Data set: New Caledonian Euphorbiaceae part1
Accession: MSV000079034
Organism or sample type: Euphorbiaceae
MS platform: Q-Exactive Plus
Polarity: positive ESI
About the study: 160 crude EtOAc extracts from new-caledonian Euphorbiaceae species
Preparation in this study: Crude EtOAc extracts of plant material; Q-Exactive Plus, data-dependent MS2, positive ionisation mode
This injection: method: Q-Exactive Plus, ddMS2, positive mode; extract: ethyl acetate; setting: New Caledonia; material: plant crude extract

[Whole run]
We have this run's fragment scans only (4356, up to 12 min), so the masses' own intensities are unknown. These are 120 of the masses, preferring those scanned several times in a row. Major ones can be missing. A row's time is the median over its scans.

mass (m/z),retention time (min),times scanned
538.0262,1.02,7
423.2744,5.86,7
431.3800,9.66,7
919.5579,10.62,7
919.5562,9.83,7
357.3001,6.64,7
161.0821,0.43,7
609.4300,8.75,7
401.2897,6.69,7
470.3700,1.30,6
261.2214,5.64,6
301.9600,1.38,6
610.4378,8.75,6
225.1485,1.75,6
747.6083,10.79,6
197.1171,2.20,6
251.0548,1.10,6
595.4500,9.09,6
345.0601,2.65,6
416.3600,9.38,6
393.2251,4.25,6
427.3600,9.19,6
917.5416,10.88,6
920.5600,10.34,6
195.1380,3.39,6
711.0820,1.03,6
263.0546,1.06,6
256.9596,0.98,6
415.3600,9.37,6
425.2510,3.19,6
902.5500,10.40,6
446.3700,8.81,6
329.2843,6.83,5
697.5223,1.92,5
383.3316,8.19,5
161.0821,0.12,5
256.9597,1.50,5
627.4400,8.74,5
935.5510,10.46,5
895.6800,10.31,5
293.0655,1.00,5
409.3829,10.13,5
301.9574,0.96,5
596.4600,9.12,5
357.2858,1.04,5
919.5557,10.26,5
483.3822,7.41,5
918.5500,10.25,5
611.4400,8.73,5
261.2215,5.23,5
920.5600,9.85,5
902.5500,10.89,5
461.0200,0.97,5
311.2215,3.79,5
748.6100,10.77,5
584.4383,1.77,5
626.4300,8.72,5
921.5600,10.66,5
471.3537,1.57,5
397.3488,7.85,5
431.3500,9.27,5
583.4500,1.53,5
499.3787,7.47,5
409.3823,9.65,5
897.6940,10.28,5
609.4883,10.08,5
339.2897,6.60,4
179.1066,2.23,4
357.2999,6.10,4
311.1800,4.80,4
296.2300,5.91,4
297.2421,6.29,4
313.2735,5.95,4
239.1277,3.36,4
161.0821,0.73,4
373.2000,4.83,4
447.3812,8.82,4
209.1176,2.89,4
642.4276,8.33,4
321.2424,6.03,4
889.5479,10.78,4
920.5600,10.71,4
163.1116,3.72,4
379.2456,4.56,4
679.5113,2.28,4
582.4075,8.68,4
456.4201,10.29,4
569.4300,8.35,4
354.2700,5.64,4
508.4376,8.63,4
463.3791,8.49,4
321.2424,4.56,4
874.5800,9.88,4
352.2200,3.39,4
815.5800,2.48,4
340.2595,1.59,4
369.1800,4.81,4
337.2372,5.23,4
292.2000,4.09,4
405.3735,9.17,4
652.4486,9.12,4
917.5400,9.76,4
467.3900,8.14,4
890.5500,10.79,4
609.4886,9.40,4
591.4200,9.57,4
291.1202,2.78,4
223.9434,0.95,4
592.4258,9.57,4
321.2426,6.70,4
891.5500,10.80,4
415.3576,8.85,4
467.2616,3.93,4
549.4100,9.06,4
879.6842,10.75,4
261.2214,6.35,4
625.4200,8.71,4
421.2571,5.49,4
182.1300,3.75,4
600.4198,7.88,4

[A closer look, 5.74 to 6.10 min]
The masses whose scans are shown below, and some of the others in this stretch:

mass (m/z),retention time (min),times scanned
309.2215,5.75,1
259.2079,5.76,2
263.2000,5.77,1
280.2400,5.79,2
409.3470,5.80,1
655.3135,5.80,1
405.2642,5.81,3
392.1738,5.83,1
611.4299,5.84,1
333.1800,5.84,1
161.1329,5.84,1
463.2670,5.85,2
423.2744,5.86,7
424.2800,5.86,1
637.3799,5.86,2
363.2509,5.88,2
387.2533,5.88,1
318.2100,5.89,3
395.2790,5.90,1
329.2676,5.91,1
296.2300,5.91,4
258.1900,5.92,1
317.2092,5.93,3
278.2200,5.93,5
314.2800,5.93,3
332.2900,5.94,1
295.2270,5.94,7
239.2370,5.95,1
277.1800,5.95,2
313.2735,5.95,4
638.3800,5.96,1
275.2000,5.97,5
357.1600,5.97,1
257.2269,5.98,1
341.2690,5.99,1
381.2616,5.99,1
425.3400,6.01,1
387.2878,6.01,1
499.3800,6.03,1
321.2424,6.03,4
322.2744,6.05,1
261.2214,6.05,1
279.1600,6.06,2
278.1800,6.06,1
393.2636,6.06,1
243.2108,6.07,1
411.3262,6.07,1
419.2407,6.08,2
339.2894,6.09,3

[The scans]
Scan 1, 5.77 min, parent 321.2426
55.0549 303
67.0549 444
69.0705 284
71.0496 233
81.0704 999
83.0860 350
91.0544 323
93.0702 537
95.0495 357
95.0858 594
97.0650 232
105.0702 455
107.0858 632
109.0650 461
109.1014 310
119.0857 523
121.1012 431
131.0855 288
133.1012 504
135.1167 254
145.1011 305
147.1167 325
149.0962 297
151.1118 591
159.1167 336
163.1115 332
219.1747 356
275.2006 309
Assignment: Level 3: C20H32O3 | [M+H]+ | 5-(1,2,4a,5-tetramethyl-7-oxo-3,4,8,8a-tetrahydro-2H-naphthalen-1-yl)-3-methylpentanoic acid or isomer | CC1=CC(=O)CC2C1(C)CCC(C)C2(C)CCC(C)CC(=O)O Could also be 6-Oxocativic acid (CC1=CC(=O)C2C(C)(C)CCCC2(C)C1CCC(C)CC(=O)O).
Peaks: m/z 55.0549 C4H7+; m/z 67.0549 C5H7+; m/z 69.0705 C5H9+; m/z 71.0496 C4H7O+; m/z 81.0704 C6H9+; m/z 83.0860 C6H11+; m/z 91.0544 C7H7+; m/z 93.0702 C7H9+; m/z 95.0495 C6H7O+; m/z 95.0858 C7H11+; m/z 97.0650 C6H9O+; m/z 105.0702 C8H9+; m/z 107.0858 C8H11+; m/z 109.0650 C7H9O+; m/z 109.1014 C8H13+; m/z 119.0857 C9H11+; m/z 149.0962 C10H13O+; m/z 151.1118 C10H15O+; m/z 163.1115 C11H15O+

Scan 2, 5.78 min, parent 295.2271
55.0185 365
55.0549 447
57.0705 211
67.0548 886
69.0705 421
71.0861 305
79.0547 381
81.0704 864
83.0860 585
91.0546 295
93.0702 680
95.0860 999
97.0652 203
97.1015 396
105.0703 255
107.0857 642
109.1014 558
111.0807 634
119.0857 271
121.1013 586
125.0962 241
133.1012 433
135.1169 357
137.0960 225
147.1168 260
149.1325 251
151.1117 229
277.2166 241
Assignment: Lipid FA 18:3;O (C18H30O3, [M+H]+), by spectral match. Only the carbons, unsaturation and extra oxygens of the chain are known.
Peaks: m/z 55.0549 C4H7+; m/z 57.0705 C4H9+; m/z 67.0548 C5H7+; m/z 69.0705 C5H9+; m/z 71.0861 C5H11+; m/z 79.0547 C6H7+; m/z 81.0704 C6H9+; m/z 83.0860 C6H11+; m/z 91.0546 C7H7+; m/z 93.0702 C7H9+; m/z 95.0860 C7H11+; m/z 97.0652 C6H9O+; m/z 97.1015 C7H13+; m/z 105.0703 C8H9+; m/z 107.0857 C8H11+; m/z 109.1014 C8H13+; m/z 119.0857 C9H11+; m/z 125.0962 C8H13O+; m/z 137.0960 C9H13O+; m/z 149.1325 C11H17+; m/z 151.1117 C10H15O+; m/z 277.2166 C18H29O2+ loss of H2O

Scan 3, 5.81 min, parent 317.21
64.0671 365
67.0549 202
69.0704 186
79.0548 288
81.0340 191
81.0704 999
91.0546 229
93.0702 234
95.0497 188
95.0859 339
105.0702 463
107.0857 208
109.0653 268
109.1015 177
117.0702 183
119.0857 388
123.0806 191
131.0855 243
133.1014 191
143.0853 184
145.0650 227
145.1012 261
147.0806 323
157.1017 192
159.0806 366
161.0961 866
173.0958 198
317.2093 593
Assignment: Tentative: 9-hydroxy-1,4a-dimethyl-7-propan-2-yl-2,3,4,9,10,10a-hexahydrophenanthrene-1-carboxylic acid (C20H28O3, [M+H]+), CC(C)c1ccc2c(c1)C(O)CC1C(C)(C(=O)O)CCCC21C, or a close isomer.
Peaks: m/z 67.0549 C5H7+; m/z 69.0704 C5H9+; m/z 79.0548 C6H7+; m/z 81.0704 C6H9+; m/z 91.0546 C7H7+; m/z 93.0702 C7H9+; m/z 95.0497 C6H7O+; m/z 95.0859 C7H11+; m/z 105.0702 C8H9+; m/z 107.0857 C8H11+; m/z 109.1015 C8H13+; m/z 117.0702 C9H9+; m/z 119.0857 C9H11+; m/z 143.0853 C11H11+; m/z 145.0650 C10H9O+; m/z 147.0806 C10H11O+; m/z 157.1017 C12H13+; m/z 159.0806 C11H11O+; m/z 161.0961 C11H13O+; m/z 173.0958 C12H13O+; m/z 317.2093 C20H29O3+ precursor

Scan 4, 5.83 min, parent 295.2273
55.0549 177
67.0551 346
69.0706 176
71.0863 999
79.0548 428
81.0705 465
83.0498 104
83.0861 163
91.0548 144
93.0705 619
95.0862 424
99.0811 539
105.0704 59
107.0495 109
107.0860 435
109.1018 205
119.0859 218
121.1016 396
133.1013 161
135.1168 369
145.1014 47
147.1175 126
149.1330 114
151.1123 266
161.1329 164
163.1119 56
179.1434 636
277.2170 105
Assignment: [M+H]+ of FA 18:3;O, C18H30O3; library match, given at the level the spectrum supports. Only the carbons, unsaturation and extra oxygens of the chain are known.
Peaks: m/z 55.0549 C4H7+; m/z 67.0551 C5H7+; m/z 69.0706 C5H9+; m/z 71.0863 C5H11+; m/z 79.0548 C6H7+; m/z 81.0705 C6H9+; m/z 83.0498 C5H7O+; m/z 83.0861 C6H11+; m/z 91.0548 C7H7+; m/z 93.0705 C7H9+; m/z 95.0862 C7H11+; m/z 99.0811 C6H11O+; m/z 105.0704 C8H9+; m/z 107.0495 C7H7O+; m/z 107.0860 C8H11+; m/z 109.1018 C8H13+; m/z 119.0859 C9H11+; m/z 149.1330 C11H17+; m/z 151.1123 C10H15O+; m/z 161.1329 C12H17+; m/z 163.1119 C11H15O+; m/z 179.1434 C12H19O+; m/z 277.2170 C18H29O2+ loss of H2O

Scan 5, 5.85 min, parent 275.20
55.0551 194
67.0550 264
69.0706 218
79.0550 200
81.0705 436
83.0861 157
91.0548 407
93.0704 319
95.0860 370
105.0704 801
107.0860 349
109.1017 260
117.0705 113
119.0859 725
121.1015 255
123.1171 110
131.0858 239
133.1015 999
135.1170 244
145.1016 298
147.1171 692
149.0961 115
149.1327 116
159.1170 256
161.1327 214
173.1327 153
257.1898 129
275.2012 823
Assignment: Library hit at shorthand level: FA 18:4;O | C18H28O3 | [M+H-H2O]+.
Peaks: m/z 55.0551 C4H7+; m/z 67.0550 C5H7+; m/z 69.0706 C5H9+; m/z 79.0550 C6H7+; m/z 81.0705 C6H9+; m/z 83.0861 C6H11+; m/z 91.0548 C7H7+; m/z 93.0704 C7H9+; m/z 95.0860 C7H11+; m/z 105.0704 C8H9+; m/z 107.0860 C8H11+; m/z 109.1017 C8H13+; m/z 117.0705 C9H9+; m/z 119.0859 C9H11+; m/z 149.0961 C10H13O+; m/z 161.1327 C12H17+; m/z 173.1327 C13H17+; m/z 257.1898 C18H25O+ loss of H2O; m/z 275.2012 C18H27O2+ precursor

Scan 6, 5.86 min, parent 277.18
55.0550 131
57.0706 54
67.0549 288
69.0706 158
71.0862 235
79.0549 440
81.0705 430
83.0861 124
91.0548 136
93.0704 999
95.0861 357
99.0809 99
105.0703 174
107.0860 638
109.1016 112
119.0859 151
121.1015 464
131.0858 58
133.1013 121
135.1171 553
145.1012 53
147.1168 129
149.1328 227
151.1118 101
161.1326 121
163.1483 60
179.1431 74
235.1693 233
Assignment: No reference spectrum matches. Formula: undetermined. Low-mass fragments fit 163.1483 C12H19+, 161.1326 C12H17+, 149.1328 C11H17+, 119.0859 C9H11+, 109.1016 C8H13+, 107.0860 C8H11+, 105.0703 C8H9+, 99.0809 C6H11O+, 95.0861 C7H11+, 93.0704 C7H9+, 91.0548 C7H7+, 83.0861 C6H11+, 81.0705 C6H9+, 79.0549 C6H7+, 71.0862 C5H11+, 69.0706 C5H9+, 67.0549 C5H7+, 57.0706 C4H9+, 55.0550 C4H7+.

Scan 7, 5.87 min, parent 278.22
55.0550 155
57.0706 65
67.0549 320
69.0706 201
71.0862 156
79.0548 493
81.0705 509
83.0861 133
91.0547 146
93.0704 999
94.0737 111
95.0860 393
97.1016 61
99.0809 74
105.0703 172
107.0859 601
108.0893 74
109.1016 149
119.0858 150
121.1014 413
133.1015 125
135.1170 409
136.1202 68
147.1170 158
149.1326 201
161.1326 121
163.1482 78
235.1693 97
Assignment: Ion formula C18H29O2+; adduct and structure open. The selected precursor is its M+1 isotope peak.

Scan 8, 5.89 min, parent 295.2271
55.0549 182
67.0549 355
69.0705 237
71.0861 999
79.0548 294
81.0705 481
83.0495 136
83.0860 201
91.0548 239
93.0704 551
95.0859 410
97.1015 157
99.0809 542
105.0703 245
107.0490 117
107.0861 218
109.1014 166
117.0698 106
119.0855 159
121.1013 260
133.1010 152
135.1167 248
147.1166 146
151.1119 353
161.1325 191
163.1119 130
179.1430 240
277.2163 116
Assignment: Lipid FA 18:3;O (C18H30O3, [M+H]+), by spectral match.
Peaks: m/z 55.0549 C4H7+; m/z 67.0549 C5H7+; m/z 69.0705 C5H9+; m/z 71.0861 C5H11+; m/z 79.0548 C6H7+; m/z 81.0705 C6H9+; m/z 83.0495 C5H7O+; m/z 83.0860 C6H11+; m/z 91.0548 C7H7+; m/z 93.0704 C7H9+; m/z 95.0859 C7H11+; m/z 97.1015 C7H13+; m/z 99.0809 C6H11O+; m/z 105.0703 C8H9+; m/z 107.0490 C7H7O+; m/z 107.0861 C8H11+; m/z 109.1014 C8H13+; m/z 117.0698 C9H9+; m/z 119.0855 C9H11+; m/z 151.1119 C10H15O+; m/z 161.1325 C12H17+; m/z 163.1119 C11H15O+; m/z 179.1430 C12H19O+; m/z 277.2163 C18H29O2+ loss of H2O

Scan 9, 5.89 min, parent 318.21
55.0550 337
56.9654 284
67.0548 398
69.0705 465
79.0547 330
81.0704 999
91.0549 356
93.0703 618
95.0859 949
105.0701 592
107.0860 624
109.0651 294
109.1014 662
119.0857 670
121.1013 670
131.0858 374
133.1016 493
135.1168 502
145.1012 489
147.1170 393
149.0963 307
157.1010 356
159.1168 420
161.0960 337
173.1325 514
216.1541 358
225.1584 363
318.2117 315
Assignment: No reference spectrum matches. Formula: undetermined. Low-mass fragments fit 109.1014 C8H13+, 107.0860 C8H11+, 105.0701 C8H9+, 95.0859 C7H11+, 93.0703 C7H9+, 91.0549 C7H7+, 81.0704 C6H9+, 79.0547 C6H7+, 69.0705 C5H9+, 67.0548 C5H7+, 55.0550 C4H7+. Commonly read as 91.0549 (benzyl or tropylium), though other structures fit.

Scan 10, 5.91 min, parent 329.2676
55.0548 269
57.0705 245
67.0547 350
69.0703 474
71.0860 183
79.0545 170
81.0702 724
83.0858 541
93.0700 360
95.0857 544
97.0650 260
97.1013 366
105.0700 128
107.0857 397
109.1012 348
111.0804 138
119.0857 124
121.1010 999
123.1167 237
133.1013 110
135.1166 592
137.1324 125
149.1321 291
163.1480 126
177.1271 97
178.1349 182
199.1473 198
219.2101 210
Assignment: C19H36O4, seen as [M+H]+: MG 16:1. Compound class: monoacylglycerol.
Peaks: m/z 55.0548 C4H7+; m/z 57.0705 C4H9+; m/z 67.0547 C5H7+; m/z 69.0703 C5H9+; m/z 71.0860 C5H11+; m/z 79.0545 C6H7+; m/z 81.0702 C6H9+; m/z 83.0858 C6H11+; m/z 93.0700 C7H9+; m/z 95.0857 C7H11+; m/z 97.0650 C6H9O+; m/z 97.1013 C7H13+; m/z 105.0700 C8H9+; m/z 107.0857 C8H11+; m/z 109.1012 C8H13+; m/z 111.0804 C7H11O+; m/z 119.0857 C9H11+; m/z 137.1324 C10H17+; m/z 149.1321 C11H17+; m/z 163.1480 C12H19+; m/z 219.2101 C16H27+

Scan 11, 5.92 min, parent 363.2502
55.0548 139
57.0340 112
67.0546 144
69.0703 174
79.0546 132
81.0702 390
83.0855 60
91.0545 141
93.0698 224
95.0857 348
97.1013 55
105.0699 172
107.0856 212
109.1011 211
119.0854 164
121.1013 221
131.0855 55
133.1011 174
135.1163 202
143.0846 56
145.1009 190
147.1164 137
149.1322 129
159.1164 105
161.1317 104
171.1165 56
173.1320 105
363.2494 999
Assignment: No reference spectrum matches. Formula: undetermined. Low-mass fragments fit 173.1320 C13H17+, 149.1322 C11H17+, 119.0854 C9H11+, 109.1011 C8H13+, 107.0856 C8H11+, 105.0699 C8H9+, 97.1013 C7H13+, 95.0857 C7H11+, 93.0698 C7H9+, 91.0545 C7H7+, 83.0855 C6H11+, 81.0702 C6H9+, 79.0546 C6H7+, 69.0703 C5H9+, 67.0546 C5H7+, 57.0340 C3H5O+, 55.0548 C4H7+. Commonly read as 91.0545 (benzyl or tropylium), though other structures fit.

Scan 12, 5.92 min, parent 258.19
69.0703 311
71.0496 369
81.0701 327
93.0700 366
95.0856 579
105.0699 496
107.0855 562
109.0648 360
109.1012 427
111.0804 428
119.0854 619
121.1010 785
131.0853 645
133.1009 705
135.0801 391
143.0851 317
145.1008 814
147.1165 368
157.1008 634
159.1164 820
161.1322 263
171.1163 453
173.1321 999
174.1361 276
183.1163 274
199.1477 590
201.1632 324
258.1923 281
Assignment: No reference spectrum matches. Formula: undetermined. Low-mass fragments fit 109.1012 C8H13+, 95.0856 C7H11+, 81.0701 C6H9+, 71.0496 C4H7O+, 69.0703 C5H9+.

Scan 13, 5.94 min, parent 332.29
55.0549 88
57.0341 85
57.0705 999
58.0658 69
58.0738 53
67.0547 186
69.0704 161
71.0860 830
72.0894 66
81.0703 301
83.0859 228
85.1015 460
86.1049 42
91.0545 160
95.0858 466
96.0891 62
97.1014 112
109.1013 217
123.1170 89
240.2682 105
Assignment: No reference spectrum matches. Formula: undetermined. Low-mass fragments fit 109.1013 C8H13+, 97.1014 C7H13+, 95.0858 C7H11+, 91.0545 C7H7+, 85.1015 C6H13+, 83.0859 C6H11+, 81.0703 C6H9+, 71.0860 C5H11+, 69.0704 C5H9+, 67.0547 C5H7+, 58.0658 C3H8N+, 57.0705 C4H9+, 57.0341 C3H5O+, 55.0549 C4H7+. Commonly read as 91.0545 (benzyl or tropylium), though other structures fit.

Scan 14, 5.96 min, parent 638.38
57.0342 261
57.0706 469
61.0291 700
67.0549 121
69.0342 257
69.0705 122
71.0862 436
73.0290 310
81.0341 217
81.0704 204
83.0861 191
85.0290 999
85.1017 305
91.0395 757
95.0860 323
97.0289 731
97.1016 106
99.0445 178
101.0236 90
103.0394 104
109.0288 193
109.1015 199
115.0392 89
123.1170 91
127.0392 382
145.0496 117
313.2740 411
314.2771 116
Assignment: Tentative composition C31H57O13+. The selected precursor is its M+1 isotope peak.

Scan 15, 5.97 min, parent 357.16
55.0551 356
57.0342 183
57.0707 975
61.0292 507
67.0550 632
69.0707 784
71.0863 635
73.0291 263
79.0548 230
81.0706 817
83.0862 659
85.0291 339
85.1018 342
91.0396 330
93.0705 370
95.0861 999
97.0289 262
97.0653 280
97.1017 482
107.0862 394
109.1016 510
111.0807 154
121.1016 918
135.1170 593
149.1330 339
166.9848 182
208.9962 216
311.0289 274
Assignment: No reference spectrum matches. Formula: undetermined. Low-mass fragments fit 149.1330 C11H17+, 109.1016 C8H13+, 107.0862 C8H11+, 97.1017 C7H13+, 97.0653 C6H9O+, 97.0289 C5H5O2+, 95.0861 C7H11+, 93.0705 C7H9+, 91.0396 C3H7O3+, 85.1018 C6H13+, 85.0291 C4H5O2+, 83.0862 C6H11+, 81.0706 C6H9+, 79.0548 C6H7+, 73.0291 C3H5O2+, 71.0863 C5H11+, 69.0707 C5H9+, 67.0550 C5H7+, 61.0292 C2H5O2+, 57.0707 C4H9+, 57.0342 C3H5O+, 55.0551 C4H7+.

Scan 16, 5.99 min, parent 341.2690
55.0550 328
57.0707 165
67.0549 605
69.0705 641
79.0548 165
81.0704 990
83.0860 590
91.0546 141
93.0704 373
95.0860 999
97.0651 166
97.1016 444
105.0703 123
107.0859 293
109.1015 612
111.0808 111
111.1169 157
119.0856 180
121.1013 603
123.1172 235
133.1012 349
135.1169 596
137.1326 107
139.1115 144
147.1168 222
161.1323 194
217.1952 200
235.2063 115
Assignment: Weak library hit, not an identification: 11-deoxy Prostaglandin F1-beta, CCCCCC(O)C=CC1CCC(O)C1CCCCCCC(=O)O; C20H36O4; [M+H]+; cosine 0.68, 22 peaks. Formula: undetermined. Low-mass fragments fit 137.1326 C10H17+, 119.0856 C9H11+, 111.1169 C8H15+, 111.0808 C7H11O+, 109.1015 C8H13+, 107.0859 C8H11+, 105.0703 C8H9+, 97.1016 C7H13+, 95.0860 C7H11+, 93.0704 C7H9+, 91.0546 C7H7+, 83.0860 C6H11+, 81.0704 C6H9+, 79.0548 C6H7+, 69.0705 C5H9+, 67.0549 C5H7+, 57.0707 C4H9+, 55.0550 C4H7+.

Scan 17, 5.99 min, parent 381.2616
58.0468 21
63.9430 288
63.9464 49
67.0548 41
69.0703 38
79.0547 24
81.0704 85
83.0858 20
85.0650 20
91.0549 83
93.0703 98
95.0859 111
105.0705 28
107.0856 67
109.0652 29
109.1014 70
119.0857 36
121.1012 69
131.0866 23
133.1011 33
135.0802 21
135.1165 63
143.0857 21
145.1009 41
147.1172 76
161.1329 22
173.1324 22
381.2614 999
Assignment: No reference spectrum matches. Formula: undetermined. Low-mass fragments fit 173.1324 C13H17+, 161.1329 C12H17+, 143.0857 C11H11+, 119.0857 C9H11+, 109.1014 C8H13+, 109.0652 C7H9O+, 107.0856 C8H11+, 105.0705 C8H9+, 95.0859 C7H11+, 93.0703 C7H9+, 91.0549 C7H7+, 83.0858 C6H11+, 81.0704 C6H9+, 79.0547 C6H7+, 69.0703 C5H9+, 67.0548 C5H7+. Commonly read as 91.0549 (benzyl or tropylium), though other structures fit.

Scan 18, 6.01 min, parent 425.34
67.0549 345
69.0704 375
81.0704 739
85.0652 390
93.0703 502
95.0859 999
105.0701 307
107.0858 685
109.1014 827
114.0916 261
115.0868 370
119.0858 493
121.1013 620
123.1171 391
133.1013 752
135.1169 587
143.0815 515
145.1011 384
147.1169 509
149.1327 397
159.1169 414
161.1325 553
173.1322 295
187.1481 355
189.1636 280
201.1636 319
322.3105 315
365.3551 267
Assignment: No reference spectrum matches. Formula: undetermined. Low-mass fragments fit 173.1322 C13H17+, 161.1325 C12H17+, 149.1327 C11H17+, 143.0815 C6H11N2O2+, 119.0858 C9H11+, 115.0868 C5H11N2O+, 109.1014 C8H13+, 107.0858 C8H11+, 105.0701 C8H9+, 95.0859 C7H11+, 93.0703 C7H9+, 85.0652 C5H9O+, 81.0704 C6H9+, 69.0704 C5H9+, 67.0549 C5H7+.

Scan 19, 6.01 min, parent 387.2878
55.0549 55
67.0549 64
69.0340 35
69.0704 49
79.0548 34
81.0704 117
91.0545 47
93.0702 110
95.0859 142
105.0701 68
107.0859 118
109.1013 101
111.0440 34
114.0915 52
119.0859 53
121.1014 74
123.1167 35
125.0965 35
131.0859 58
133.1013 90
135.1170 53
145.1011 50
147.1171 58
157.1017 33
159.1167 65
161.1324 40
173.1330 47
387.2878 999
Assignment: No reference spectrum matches. Formula: undetermined. Low-mass fragments fit 173.1330 C13H17+, 161.1324 C12H17+, 157.1017 C12H13+, 125.0965 C8H13O+, 119.0859 C9H11+, 109.1013 C8H13+, 107.0859 C8H11+, 105.0701 C8H9+, 95.0859 C7H11+, 93.0702 C7H9+, 91.0545 C7H7+, 81.0704 C6H9+, 79.0548 C6H7+, 69.0704 C5H9+, 69.0340 C4H5O+, 67.0549 C5H7+, 55.0549 C4H7+. Commonly read as 91.0545 (benzyl or tropylium), though other structures fit.

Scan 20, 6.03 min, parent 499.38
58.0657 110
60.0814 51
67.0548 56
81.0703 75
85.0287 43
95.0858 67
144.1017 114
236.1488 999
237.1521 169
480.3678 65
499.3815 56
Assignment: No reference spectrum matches. Formula: undetermined. Low-mass fragments fit 95.0858 C7H11+, 81.0703 C6H9+, 67.0548 C5H7+, 60.0814 C3H10N+, 58.0657 C3H8N+.

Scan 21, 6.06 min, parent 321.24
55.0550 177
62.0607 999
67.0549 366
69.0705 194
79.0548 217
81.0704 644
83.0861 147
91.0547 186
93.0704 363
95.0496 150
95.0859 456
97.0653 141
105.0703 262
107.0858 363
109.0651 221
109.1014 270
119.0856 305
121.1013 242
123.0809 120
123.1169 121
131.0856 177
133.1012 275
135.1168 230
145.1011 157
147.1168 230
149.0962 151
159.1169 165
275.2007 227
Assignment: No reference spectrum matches. Formula: undetermined. Low-mass fragments fit 119.0856 C9H11+, 109.1014 C8H13+, 109.0651 C7H9O+, 107.0858 C8H11+, 105.0703 C8H9+, 97.0653 C6H9O+, 95.0859 C7H11+, 95.0496 C6H7O+, 93.0704 C7H9+, 91.0547 C7H7+, 83.0861 C6H11+, 81.0704 C6H9+, 79.0548 C6H7+, 69.0705 C5H9+, 67.0549 C5H7+, 62.0607 C2H8NO+, 55.0550 C4H7+. Commonly read as 91.0547 (benzyl or tropylium), though other structures fit.

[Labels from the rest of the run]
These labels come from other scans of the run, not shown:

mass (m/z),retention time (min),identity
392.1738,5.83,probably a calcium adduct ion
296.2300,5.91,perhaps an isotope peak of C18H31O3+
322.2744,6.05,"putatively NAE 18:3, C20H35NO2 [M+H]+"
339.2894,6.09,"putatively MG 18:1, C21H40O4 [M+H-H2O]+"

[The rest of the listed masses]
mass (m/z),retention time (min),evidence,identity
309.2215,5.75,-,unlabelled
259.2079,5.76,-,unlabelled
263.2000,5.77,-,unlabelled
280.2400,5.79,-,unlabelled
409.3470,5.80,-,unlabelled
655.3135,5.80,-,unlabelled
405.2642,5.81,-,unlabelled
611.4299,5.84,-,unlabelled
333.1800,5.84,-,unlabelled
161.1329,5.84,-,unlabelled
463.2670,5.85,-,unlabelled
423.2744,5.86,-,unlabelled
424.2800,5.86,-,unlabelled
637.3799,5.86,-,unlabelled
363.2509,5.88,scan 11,unlabelled
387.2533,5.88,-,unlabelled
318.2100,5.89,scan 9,unlabelled
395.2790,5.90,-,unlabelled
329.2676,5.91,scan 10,"putatively MG 16:1, C19H36O4 [M+H]+"
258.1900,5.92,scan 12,unlabelled
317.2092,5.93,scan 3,"tentatively 9-hydroxy-1,4a-dimethyl-7-propan-2-yl-2,3,4,9,10,10a-hexahydrophenanthrene-1-carboxylic acid or an isomer, C20H28O3 [M+H]+"
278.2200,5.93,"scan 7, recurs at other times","perhaps an isotope peak of C18H29O2+ (perhaps background, or a peak's tail)"
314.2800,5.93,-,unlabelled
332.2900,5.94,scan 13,unlabelled
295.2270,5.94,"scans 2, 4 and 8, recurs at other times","putatively FA 18:3;O, C18H30O3 [M+H]+ (perhaps background, or a peak's tail)"
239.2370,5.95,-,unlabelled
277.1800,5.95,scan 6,unlabelled
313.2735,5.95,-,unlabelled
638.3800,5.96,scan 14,perhaps an isotope peak of C31H57O13+
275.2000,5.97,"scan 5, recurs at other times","putatively FA 18:4;O, C18H28O3 [M+H-H2O]+ (perhaps background, or a peak's tail)"
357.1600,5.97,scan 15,unlabelled
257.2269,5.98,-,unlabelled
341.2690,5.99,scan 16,unlabelled
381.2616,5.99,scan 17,unlabelled
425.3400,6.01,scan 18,unlabelled
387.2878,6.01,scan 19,unlabelled
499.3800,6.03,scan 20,unlabelled
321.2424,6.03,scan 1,"tentatively 5-(1,2,4a,5-tetramethyl-7-oxo-3,4,8,8a-tetrahydro-2H-naphthalen-1-yl)-3-methylpentanoic acid or an isomer, C20H32O3 [M+H]+"
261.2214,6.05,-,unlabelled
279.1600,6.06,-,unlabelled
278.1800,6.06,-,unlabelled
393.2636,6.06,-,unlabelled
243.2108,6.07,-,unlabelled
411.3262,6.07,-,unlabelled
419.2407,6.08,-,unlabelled